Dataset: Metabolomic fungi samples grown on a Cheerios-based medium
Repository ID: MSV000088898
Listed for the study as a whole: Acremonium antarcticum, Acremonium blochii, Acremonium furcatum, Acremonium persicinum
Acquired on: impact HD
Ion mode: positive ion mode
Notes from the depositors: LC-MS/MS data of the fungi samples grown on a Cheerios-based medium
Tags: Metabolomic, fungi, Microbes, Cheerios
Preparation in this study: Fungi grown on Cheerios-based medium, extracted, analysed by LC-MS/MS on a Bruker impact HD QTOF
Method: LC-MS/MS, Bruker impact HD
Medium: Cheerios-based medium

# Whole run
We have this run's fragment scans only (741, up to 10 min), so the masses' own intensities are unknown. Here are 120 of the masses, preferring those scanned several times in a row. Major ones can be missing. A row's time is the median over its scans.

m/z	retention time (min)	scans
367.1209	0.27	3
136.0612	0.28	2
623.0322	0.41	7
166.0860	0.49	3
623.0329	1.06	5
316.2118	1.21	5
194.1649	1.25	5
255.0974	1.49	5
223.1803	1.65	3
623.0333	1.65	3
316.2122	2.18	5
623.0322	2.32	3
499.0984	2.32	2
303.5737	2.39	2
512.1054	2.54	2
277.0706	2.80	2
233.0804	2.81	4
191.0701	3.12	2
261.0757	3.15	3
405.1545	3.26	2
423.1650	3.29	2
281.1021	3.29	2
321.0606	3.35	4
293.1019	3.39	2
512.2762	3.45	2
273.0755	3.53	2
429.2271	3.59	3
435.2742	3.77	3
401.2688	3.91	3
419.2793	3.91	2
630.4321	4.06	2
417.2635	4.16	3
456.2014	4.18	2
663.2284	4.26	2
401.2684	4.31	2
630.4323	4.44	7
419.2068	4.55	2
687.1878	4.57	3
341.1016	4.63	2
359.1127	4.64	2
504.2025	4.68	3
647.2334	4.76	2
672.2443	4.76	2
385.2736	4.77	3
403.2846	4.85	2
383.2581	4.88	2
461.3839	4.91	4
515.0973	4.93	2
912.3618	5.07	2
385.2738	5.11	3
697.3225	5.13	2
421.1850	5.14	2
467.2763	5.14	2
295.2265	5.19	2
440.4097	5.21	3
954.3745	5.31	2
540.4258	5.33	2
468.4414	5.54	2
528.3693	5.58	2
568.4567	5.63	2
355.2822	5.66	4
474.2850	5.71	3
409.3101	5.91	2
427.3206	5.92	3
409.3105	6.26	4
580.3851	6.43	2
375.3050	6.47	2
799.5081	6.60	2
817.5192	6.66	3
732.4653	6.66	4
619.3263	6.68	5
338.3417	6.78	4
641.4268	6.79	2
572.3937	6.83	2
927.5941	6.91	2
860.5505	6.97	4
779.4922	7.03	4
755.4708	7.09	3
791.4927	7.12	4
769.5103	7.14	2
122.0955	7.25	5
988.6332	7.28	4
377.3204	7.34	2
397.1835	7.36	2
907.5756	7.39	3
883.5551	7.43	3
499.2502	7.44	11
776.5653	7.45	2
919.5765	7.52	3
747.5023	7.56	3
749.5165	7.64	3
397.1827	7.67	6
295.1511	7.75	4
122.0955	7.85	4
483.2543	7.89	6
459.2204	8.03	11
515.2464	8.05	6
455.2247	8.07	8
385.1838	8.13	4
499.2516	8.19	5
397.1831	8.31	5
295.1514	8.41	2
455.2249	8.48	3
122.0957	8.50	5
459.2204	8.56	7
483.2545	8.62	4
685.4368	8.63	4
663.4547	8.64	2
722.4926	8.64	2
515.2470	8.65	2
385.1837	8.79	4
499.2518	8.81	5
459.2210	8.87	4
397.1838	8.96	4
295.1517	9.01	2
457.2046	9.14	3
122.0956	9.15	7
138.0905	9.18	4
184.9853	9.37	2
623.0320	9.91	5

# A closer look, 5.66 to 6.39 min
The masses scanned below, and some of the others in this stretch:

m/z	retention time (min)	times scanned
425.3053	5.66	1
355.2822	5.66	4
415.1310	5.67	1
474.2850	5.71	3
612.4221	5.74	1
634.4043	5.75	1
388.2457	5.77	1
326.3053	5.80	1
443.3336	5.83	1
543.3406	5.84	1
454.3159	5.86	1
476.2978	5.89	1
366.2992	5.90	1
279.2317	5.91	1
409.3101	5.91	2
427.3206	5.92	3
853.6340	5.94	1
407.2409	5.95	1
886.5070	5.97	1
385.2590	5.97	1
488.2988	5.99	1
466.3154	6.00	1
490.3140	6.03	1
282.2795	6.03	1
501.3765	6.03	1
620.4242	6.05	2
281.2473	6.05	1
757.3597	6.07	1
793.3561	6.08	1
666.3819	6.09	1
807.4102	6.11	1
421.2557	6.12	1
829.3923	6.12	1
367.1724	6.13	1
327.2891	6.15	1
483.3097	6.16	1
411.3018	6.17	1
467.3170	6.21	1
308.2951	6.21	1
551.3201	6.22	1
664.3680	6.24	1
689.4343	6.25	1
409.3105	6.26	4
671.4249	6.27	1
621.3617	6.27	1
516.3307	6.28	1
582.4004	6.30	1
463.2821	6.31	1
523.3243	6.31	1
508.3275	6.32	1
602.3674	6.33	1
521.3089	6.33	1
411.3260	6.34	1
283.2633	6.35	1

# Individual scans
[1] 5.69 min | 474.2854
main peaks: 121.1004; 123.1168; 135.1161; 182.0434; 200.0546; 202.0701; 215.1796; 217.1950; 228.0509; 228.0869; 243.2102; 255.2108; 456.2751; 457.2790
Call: Likely formula C27H39NO6 ([M+H]+, ion C27H40NO6+).
Annotated peaks: m/z 121.1004 C9H13+; m/z 123.1168 C9H15+; m/z 135.1161 C10H15+; m/z 182.0434 C8H8NO4+; m/z 200.0546 C8H10NO5+; m/z 202.0701 C8H12NO5+; m/z 217.1950 C16H25+; m/z 243.2102 C18H27+; m/z 255.2108 C19H27+

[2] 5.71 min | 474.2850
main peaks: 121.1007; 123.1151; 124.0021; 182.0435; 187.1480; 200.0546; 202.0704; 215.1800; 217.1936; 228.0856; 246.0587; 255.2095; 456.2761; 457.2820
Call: Likely formula C27H39NO6 ([M+H]+, ion C27H40NO6+).
Annotated peaks: m/z 121.1007 C9H13+; m/z 182.0435 C8H8NO4+; m/z 187.1480 C14H19+; m/z 200.0546 C8H10NO5+; m/z 202.0704 C8H12NO5+; m/z 217.1936 C16H25+; m/z 228.0856 C10H14NO5+; m/z 255.2095 C19H27+; m/z 457.2820 C27H39NO5+•

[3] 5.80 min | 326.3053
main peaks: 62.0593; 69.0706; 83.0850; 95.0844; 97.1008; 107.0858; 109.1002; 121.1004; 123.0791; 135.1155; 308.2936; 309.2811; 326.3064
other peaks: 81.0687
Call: Likely formula C20H39NO2 ([M+H]+, ion C20H40NO2+).
Annotated peaks: m/z 62.0593 C2H8NO+; m/z 81.0687 C6H9+; m/z 83.0850 C6H11+; m/z 95.0844 C7H11+; m/z 97.1008 C7H13+; m/z 107.0858 C8H11+; m/z 109.1002 C8H13+; m/z 121.1004 C9H13+; m/z 123.0791 C8H11O+; m/z 135.1155 C10H15+; m/z 308.2936 C20H38NO+ (loss of H2O); m/z 326.3064 C20H40NO2+ (precursor)

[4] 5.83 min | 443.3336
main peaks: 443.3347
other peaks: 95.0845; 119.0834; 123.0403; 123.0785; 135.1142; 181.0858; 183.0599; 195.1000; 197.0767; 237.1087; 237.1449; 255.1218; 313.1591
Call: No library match. No formula scored well. Small ions: 95.0845 C7H11+.

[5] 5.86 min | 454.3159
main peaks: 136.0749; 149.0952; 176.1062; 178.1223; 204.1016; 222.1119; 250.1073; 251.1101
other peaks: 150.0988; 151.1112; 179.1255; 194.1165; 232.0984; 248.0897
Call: Best ion formula, uncertain: C25H44NO6+. This ion alone may not settle the call.
Annotated peaks: m/z 136.0749 C8H10NO+; m/z 149.0952 C10H13O+; m/z 151.1112 C10H15O+; m/z 176.1062 C11H14NO+; m/z 178.1223 C11H16NO+; m/z 194.1165 C11H16NO2+; m/z 204.1016 C12H14NO2+; m/z 222.1119 C12H16NO3+; m/z 248.0897 C13H14NO4+

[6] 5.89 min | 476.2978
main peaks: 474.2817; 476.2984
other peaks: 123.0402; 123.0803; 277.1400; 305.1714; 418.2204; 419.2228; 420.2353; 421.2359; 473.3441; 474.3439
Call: Best ion formula, uncertain: C25H43NNaO6+. A better scan would help confirm this.

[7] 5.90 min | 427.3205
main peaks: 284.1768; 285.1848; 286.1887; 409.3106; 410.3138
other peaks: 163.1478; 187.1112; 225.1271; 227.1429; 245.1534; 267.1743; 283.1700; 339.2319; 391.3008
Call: Likely formula C28H42O3 ([M+H]+, ion C28H43O3+).
Annotated peaks: m/z 163.1478 C12H19+; m/z 187.1112 C13H15O+; m/z 225.1271 C16H17O+; m/z 227.1429 C16H19O+; m/z 245.1534 C16H21O2+ (loss of C12H22O); m/z 267.1743 C19H23O+ (loss of C9H20O2); m/z 284.1768 C19H24O2+•; m/z 285.1848 C19H25O2+ (loss of C9H18O); m/z 339.2319 C23H31O2+ (loss of C5H12O)
Ranked candidates for C28H42O3 [M+H]+: 3beta,14beta-dihydroxyergosta-5,8,22-trien-7-one, CC(C)C(C)C=CC(C)C1CCC2(O)C3=C(CCC12C)C1(C)CCC(O)CC1=CC3=O: 6%; CC(C)C(C)C=CC(C)C1CC(O)C2C3=C(CCC12C)C1(C)CCC(O)CC1=CC3=O (in silico): 5%; CC(C)C(C)C=CC(C)C1(O)CCC2C3=C(CCC21C)C1(C)CCC(O)CC1=CC3=O (in silico): 3%; none of these: 86%

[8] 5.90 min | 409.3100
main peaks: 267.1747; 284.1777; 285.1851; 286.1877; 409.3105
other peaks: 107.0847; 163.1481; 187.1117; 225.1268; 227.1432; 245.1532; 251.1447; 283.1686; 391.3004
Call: Comes out with scan 7, and the two masses fit one molecule, C28H42O3, as [M+H]+ there and [M+H-H2O]+ here. The ion is then C28H41O2+.

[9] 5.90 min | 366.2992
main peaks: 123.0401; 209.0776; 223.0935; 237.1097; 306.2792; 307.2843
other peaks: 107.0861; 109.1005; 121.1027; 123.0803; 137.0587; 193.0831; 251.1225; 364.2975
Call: Ion formula C22H40NO3+; adduct and structure open.

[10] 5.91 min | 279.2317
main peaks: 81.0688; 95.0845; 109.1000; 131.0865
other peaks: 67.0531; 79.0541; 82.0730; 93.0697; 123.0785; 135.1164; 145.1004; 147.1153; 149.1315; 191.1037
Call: Probably FA 18:3, C18H30O2, as [M+H]+.
Annotated peaks: m/z 67.0531 C5H7+; m/z 79.0541 C6H7+; m/z 81.0688 C6H9+ (loss of C12H22O2); m/z 93.0697 C7H9+ (loss of C11H22O2); m/z 95.0845 C7H11+ (loss of C11H20O2); m/z 109.1000 C8H13+ (loss of C10H18O2); m/z 135.1164 C10H15+ (loss of C8H16O2); m/z 145.1004 C11H13+; m/z 147.1153 C11H15+ (loss of C7H16O2); m/z 149.1315 C11H17+ (loss of C7H14O2)

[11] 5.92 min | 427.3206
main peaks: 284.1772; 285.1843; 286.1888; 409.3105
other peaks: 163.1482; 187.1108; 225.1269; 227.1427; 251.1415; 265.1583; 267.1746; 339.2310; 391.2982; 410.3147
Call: Likely formula C28H42O3 ([M+H]+, ion C28H43O3+).
Annotated peaks: m/z 163.1482 C12H19+; m/z 187.1108 C13H15O+; m/z 225.1269 C16H17O+; m/z 227.1427 C16H19O+; m/z 284.1772 C19H24O2+•; m/z 285.1843 C19H25O2+ (loss of C9H18O); m/z 339.2310 C23H31O2+ (loss of C5H12O); m/z 391.2982 C28H39O+ (loss of 2 H2O)
Ranked candidates for C28H42O3 [M+H]+: 3beta,14beta-dihydroxyergosta-5,8,22-trien-7-one, CC(C)C(C)C=CC(C)C1CCC2(O)C3=C(CCC12C)C1(C)CCC(O)CC1=CC3=O: 6%; CC(C)C(C)C=CC(C)C1CC(O)C2C3=C(CCC12C)C1(C)CCC(O)CC1=CC3=O (in silico): 5%; CC(C)C(C)C=CC(C)C1(O)CCC2C3=C(CCC21C)C1(C)CCC(O)CC1=CC3=O (in silico): 3%; none of these: 86%

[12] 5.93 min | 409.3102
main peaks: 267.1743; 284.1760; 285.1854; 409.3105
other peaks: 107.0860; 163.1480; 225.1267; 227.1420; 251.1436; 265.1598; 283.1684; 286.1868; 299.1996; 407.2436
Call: Appears at about the same time as scan 7, and together they fit one molecule, C28H42O3, as [M+H]+ there and [M+H-H2O]+ here. The ion is then C28H41O2+.

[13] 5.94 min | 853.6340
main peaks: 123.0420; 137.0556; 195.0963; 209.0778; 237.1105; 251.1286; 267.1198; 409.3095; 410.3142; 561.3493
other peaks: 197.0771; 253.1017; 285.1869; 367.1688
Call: Best ion formula, uncertain: C56H85O6+. This ion alone may not settle the call.

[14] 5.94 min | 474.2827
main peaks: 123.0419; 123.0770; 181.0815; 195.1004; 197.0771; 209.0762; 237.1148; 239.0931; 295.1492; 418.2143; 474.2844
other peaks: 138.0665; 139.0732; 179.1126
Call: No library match. No formula scored well.

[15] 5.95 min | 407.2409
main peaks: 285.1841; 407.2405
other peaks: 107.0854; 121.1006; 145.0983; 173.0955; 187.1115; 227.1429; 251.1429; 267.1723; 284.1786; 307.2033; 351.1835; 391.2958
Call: Best ion formula, uncertain: C21H36NaO6+. A better scan would help confirm this.
Annotated peaks: m/z 107.0854 C8H11+; m/z 121.1006 C9H13+; m/z 173.0955 C12H13O+; m/z 187.1115 C13H15O+; m/z 251.1429 C18H19O+; m/z 267.1723 C19H23O+; m/z 285.1841 C19H25O2+; m/z 407.2405 C21H36NaO6+ (precursor)

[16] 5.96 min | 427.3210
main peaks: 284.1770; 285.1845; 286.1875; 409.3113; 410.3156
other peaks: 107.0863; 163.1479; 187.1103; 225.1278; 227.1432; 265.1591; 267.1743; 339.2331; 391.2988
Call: Likely formula C28H42O3 ([M+H]+, ion C28H43O3+). Likely class: Steroids and steroid derivatives.
Annotated peaks: m/z 163.1479 C12H19+; m/z 187.1103 C13H15O+; m/z 267.1743 C19H23O+ (loss of C9H20O2); m/z 284.1770 C19H24O2+•; m/z 285.1845 C19H25O2+ (loss of C9H18O); m/z 391.2988 C28H39O+ (loss of 2 H2O)
Ranked candidates for C28H42O3 [M+H]+: 3beta,14beta-dihydroxyergosta-5,8,22-trien-7-one, CC(C)C(C)C=CC(C)C1CCC2(O)C3=C(CCC12C)C1(C)CCC(O)CC1=CC3=O: 6%; CC(C)C(C)C=CC(C)C1CC(O)C2C3=C(CCC12C)C1(C)CCC(O)CC1=CC3=O (in silico): 5%; CC(C)C(C)C=CC(C)C1(O)CCC2C3=C(CCC21C)C1(C)CCC(O)CC1=CC3=O (in silico): 3%; none of these: 86%

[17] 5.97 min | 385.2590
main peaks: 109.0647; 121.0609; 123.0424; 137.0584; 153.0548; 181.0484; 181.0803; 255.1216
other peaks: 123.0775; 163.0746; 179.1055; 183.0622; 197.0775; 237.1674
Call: Likely formula C21H36O6 ([M+H]+, ion C21H37O6+).
Annotated peaks: m/z 109.0647 C7H9O+; m/z 137.0584 C8H9O2+; m/z 153.0548 C8H9O3+; m/z 163.0746 C10H11O2+; m/z 179.1055 C11H15O2+; m/z 181.0484 C9H9O4+; m/z 255.1216 C13H19O5+ (loss of C8H18O)
Ranked candidates for C21H36O6 [M+H]+: tributyl cyclohexane-1,2,3-tricarboxylate, CCCCOC(=O)C1CCCC(C(=O)OCCCC)C1C(=O)OCCCC: 11%; tributyl cyclohexane-1,2,4-tricarboxylate, CCCCOC(=O)C1CCC(C(=O)OCCCC)C(C(=O)OCCCC)C1: 7%; tributyl cyclohexane-1,3,5-tricarboxylate, CCCCOC(=O)C1CC(C(=O)OCCCC)CC(C(=O)OCCCC)C1: 4%; tris(2-methylpropyl) cyclohexane-1,2,3-tricarboxylate, CC(C)COC(=O)C1CCCC(C(=O)OCC(C)C)C1C(=O)OCC(C)C: 3%; none of these: 75%

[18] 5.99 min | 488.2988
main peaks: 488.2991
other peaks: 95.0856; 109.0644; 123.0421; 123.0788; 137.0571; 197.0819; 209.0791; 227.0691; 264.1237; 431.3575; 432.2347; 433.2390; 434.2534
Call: Best ion formula, uncertain: C26H43NNaO6+.
Annotated peaks: m/z 95.0856 C7H11+; m/z 109.0644 C7H9O+; m/z 137.0571 C6H10NaO2+; m/z 197.0819 C13H11NO+•; m/z 209.0791 C11H13O4+; m/z 227.0691 C14H11O3+; m/z 432.2347 C22H35NNaO6+ (loss of C4H8); m/z 488.2991 C26H43NNaO6+ (precursor)

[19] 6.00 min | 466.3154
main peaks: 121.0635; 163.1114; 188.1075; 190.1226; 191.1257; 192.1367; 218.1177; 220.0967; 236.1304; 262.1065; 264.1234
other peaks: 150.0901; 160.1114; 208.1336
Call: Best ion formula, uncertain: C26H44NO6+. A better scan would help confirm this.
Annotated peaks: m/z 121.0635 C8H9O+; m/z 150.0901 C9H12NO+; m/z 160.1114 C11H14N+; m/z 163.1114 C11H15O+; m/z 190.1226 C12H16NO+; m/z 192.1367 C12H18NO+; m/z 220.0967 C12H14NO3+

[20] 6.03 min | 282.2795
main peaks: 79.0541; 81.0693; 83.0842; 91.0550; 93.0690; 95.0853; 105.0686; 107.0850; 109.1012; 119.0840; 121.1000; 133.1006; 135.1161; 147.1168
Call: Ion formula C18H36NO+; adduct and structure open.
Annotated peaks: m/z 79.0541 C6H7+; m/z 81.0693 C6H9+; m/z 83.0842 C6H11+ (loss of C12H25NO); m/z 93.0690 C7H9+; m/z 95.0853 C7H11+ (loss of C11H25NO); m/z 105.0686 C8H9+; m/z 107.0850 C8H11+; m/z 109.1012 C8H13+ (loss of C10H23NO); m/z 121.1000 C9H13+; m/z 133.1006 C10H13+; m/z 135.1161 C10H15+; m/z 147.1168 C11H15+

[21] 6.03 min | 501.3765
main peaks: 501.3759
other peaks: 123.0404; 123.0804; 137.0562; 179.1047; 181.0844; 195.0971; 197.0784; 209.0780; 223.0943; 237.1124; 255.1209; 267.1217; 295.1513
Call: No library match. No formula scored well. Small ions: 123.0804 C8H11O+.

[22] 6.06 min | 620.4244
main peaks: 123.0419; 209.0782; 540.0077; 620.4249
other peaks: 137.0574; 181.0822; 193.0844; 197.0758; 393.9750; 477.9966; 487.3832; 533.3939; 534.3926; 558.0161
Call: Best ion formula, uncertain: C32H59N3NaO7+. A better scan would help confirm this.
Annotated peaks: m/z 137.0574 C6H10NaO2+; m/z 181.0822 C8H14NaO3+; m/z 193.0844 C11H13O3+; m/z 197.0758 C5H13N2O6+; m/z 209.0782 C9H14NaO4+; m/z 487.3832 C28H52N2NaO3+ (loss of C4H7NO4); m/z 533.3939 C31H53N2O5+; m/z 620.4249 C32H59N3NaO7+ (precursor)

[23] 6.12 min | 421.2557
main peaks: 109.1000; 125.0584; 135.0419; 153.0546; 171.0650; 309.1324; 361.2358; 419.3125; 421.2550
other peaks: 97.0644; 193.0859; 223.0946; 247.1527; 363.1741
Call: Best ion formula, uncertain: C22H38NaO6+.
Annotated peaks: m/z 97.0644 C6H9O+; m/z 109.1000 C8H13+; m/z 125.0584 C7H9O2+; m/z 135.0419 C6H8NaO2+; m/z 153.0546 C8H9O3+; m/z 171.0650 C8H11O4+; m/z 193.0859 C11H13O3+; m/z 247.1527 C12H23O5+ (loss of C10H15NaO); m/z 361.2358 C22H33O4+; m/z 421.2550 C22H38NaO6+ (precursor)

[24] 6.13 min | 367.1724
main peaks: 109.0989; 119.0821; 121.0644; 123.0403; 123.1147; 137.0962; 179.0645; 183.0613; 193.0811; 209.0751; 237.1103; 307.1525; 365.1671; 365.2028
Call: Best ion formula, uncertain: C17H28NaO7+. A better scan would help confirm this.
Annotated peaks: m/z 121.0644 C8H9O+; m/z 137.0962 C9H13O+; m/z 183.0613 C7H12NaO4+ (loss of C10H16O3); m/z 237.1103 C13H17O4+; m/z 307.1525 C17H23O5+

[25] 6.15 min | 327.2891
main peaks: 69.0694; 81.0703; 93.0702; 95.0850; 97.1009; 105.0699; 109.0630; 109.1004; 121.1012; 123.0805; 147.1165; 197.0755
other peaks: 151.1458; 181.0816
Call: Ion formula C20H39O3+; adduct and structure open.
Annotated peaks: m/z 69.0694 C5H9+; m/z 81.0703 C6H9+; m/z 93.0702 C7H9+; m/z 95.0850 C7H11+; m/z 97.1009 C7H13+; m/z 105.0699 C8H9+; m/z 109.1004 C8H13+; m/z 121.1012 C9H13+; m/z 123.0805 C8H11O+; m/z 147.1165 C11H15+

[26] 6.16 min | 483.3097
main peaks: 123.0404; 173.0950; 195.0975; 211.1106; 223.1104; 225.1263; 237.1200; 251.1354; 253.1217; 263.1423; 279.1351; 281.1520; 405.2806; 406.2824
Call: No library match. No formula scored well.

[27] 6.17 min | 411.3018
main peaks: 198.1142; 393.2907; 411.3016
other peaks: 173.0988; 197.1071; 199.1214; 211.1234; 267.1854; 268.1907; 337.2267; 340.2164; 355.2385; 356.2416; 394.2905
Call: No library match. No formula scored well. Precursor loses H2O to 393.2907, C4H8 to 355.2385.

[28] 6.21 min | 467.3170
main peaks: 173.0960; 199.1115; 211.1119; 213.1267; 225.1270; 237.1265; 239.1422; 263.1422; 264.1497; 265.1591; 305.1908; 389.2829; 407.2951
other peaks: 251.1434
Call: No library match. No formula scored well. Precursor loses C2H4O2 to 407.2951.

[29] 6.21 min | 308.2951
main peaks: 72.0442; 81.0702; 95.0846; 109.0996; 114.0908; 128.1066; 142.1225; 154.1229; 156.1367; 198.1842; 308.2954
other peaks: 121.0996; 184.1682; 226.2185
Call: Tentatively the lipid FA 18:2 amide of dimethylamine (C20H37NO, [M+H]+).
Annotated peaks: m/z 72.0442 C3H6NO+; m/z 81.0702 C6H9+; m/z 95.0846 C7H11+; m/z 114.0908 C6H12NO+ (loss of C14H26); m/z 128.1066 C7H14NO+ (loss of C13H24); m/z 142.1225 C8H16NO+ (loss of C12H22); m/z 154.1229 C9H16NO+ (loss of C11H22); m/z 156.1367 C9H18NO+ (loss of C11H20); m/z 184.1682 C11H22NO+ (loss of C9H16); m/z 198.1842 C12H24NO+ (loss of C8H14); m/z 308.2954 C20H38NO+ (precursor)

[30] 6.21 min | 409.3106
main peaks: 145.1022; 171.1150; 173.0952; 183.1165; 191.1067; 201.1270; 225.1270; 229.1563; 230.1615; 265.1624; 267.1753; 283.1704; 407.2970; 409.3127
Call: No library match. No formula scored well.

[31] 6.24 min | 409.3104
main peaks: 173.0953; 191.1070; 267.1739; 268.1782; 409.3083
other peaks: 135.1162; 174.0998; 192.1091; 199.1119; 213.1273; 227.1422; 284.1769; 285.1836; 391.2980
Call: Ion formula C28H41O2+; adduct and structure open.
Annotated peaks: m/z 135.1162 C10H15+; m/z 173.0953 C12H13O+; m/z 199.1119 C14H15O+; m/z 213.1273 C15H17O+ (loss of C13H24O); m/z 227.1422 C16H19O+ (loss of C12H22O); m/z 267.1739 C19H23O+ (loss of C9H18O); m/z 284.1769 C19H24O2+•; m/z 285.1836 C19H25O2+ (loss of C9H16); m/z 391.2980 C28H39O+ (loss of H2O); m/z 409.3083 C28H41O2+ (precursor)

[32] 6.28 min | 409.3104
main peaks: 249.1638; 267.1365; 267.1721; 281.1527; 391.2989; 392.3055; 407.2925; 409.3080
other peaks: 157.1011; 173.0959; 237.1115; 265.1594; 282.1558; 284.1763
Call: Best ion formula, uncertain: C28H41O2+.
Annotated peaks: m/z 157.1011 C12H13+; m/z 173.0959 C12H13O+; m/z 249.1638 C19H21+ (loss of C9H20O2); m/z 267.1365 C18H19O2+ (loss of C10H22); m/z 267.1721 C19H23O+ (loss of C9H18O); m/z 281.1527 C19H21O2+ (loss of C9H20); m/z 284.1763 C19H24O2+•; m/z 391.2989 C28H39O+ (loss of H2O); m/z 392.3055 C28H40O+•; m/z 409.3080 C28H41O2+ (precursor)

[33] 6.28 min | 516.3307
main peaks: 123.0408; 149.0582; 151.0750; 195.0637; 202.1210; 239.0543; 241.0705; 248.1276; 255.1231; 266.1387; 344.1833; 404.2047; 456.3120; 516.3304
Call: Likely formula C28H47NO6 ([M+Na]+, ion C28H47NNaO6+). A better scan would help confirm this.
Annotated peaks: m/z 149.0582 C9H9O2+; m/z 151.0750 C9H11O2+; m/z 195.0637 C10H11O4+; m/z 202.1210 C13H16NO+; m/z 239.0543 C11H11O6+; m/z 241.0705 C11H13O6+; m/z 248.1276 C14H18NO3+; m/z 255.1231 C14H18NNaO2+•; m/z 266.1387 C14H20NO4+; m/z 344.1833 C18H27NNaO4+ (loss of C10H20O2); m/z 516.3304 C28H47NNaO6+ (precursor)

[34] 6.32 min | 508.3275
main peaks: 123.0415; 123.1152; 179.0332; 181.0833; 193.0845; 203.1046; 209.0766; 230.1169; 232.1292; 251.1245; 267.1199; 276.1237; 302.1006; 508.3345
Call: Best ion formula, uncertain: C28H46NO7+. A better scan would help confirm this.

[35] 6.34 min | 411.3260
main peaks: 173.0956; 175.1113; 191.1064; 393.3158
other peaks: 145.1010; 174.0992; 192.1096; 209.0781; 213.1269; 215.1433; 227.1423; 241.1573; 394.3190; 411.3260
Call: Ion formula C28H43O2+; adduct and structure open. Likely class: Steroids and steroid derivatives.
Annotated peaks: m/z 145.1010 C11H13+; m/z 173.0956 C12H13O+; m/z 175.1113 C12H15O+; m/z 191.1064 C12H15O2+; m/z 213.1269 C15H17O+ (loss of C13H26O); m/z 227.1423 C16H19O+ (loss of C12H24O); m/z 241.1573 C17H21O+ (loss of C11H22O); m/z 411.3260 C28H43O2+ (precursor)

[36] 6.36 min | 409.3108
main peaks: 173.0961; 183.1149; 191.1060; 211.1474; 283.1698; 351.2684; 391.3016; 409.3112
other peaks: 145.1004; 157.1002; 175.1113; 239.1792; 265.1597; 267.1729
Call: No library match. No formula scored well. Small ions: 157.1002 C12H13+, 145.1004 C11H13+.

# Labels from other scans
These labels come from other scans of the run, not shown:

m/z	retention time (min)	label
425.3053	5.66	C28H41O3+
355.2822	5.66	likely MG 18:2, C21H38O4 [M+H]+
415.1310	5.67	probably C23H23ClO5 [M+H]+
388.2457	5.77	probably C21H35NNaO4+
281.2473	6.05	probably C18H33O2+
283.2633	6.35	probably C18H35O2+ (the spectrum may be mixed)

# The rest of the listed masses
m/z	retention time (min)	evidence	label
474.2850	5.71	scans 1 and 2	probably C27H39NO6 [M+H]+
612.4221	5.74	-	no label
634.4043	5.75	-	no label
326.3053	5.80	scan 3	probably C20H39NO2 [M+H]+
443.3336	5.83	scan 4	no label
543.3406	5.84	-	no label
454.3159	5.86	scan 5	tentatively C25H44NO6+
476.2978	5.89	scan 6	tentatively C25H43NNaO6+
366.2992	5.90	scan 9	probably C22H40NO3+
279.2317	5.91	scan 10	likely FA 18:3, C18H30O2 [M+H]+
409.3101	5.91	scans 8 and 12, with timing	probably [M+H-H2O]+ of the molecule that gives 427.3206 (C28H42O3)
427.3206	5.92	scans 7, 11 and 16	probably C28H42O3 [M+H]+
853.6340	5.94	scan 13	tentatively C56H85O6+
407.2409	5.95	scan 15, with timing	probably [M+Na]+ of the molecule that gives 385.2590 (C21H36O6)
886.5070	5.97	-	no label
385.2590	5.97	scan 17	probably C21H36O6 [M+H]+
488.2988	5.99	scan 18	tentatively C26H43NNaO6+
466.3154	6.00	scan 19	tentatively C26H44NO6+
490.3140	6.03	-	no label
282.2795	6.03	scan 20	C18H36NO+
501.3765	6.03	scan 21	no label
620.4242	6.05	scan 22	tentatively C32H59N3NaO7+
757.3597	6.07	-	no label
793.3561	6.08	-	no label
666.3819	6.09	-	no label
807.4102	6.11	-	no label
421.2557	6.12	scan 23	tentatively C22H38NaO6+
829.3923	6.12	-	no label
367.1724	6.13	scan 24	tentatively C17H28NaO7+
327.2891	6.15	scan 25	C20H39O3+
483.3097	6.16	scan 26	no label
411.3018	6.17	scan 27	no label
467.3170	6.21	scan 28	no label
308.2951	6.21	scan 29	tentatively FA 18:2 amide of dimethylamine, C20H37NO [M+H]+
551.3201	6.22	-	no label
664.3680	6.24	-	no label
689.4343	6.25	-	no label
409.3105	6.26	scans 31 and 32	C28H41O2+
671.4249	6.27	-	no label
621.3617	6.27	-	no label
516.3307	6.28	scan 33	probably C28H47NO6 [M+Na]+
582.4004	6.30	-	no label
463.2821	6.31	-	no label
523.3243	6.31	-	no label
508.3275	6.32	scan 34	tentatively C28H46NO7+
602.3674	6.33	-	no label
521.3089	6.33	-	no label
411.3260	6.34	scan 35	C28H43O2+

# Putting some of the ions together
- At 5.92 min, 2 masses probably come from one molecule, C28H42O3: 427.3206 [M+H]+ and 409.3101 [M+H-H2O]+.
- At 5.97 min, 2 masses probably come from one molecule, C21H36O6: 385.2590 [M+H]+ and 407.2409 [M+Na]+.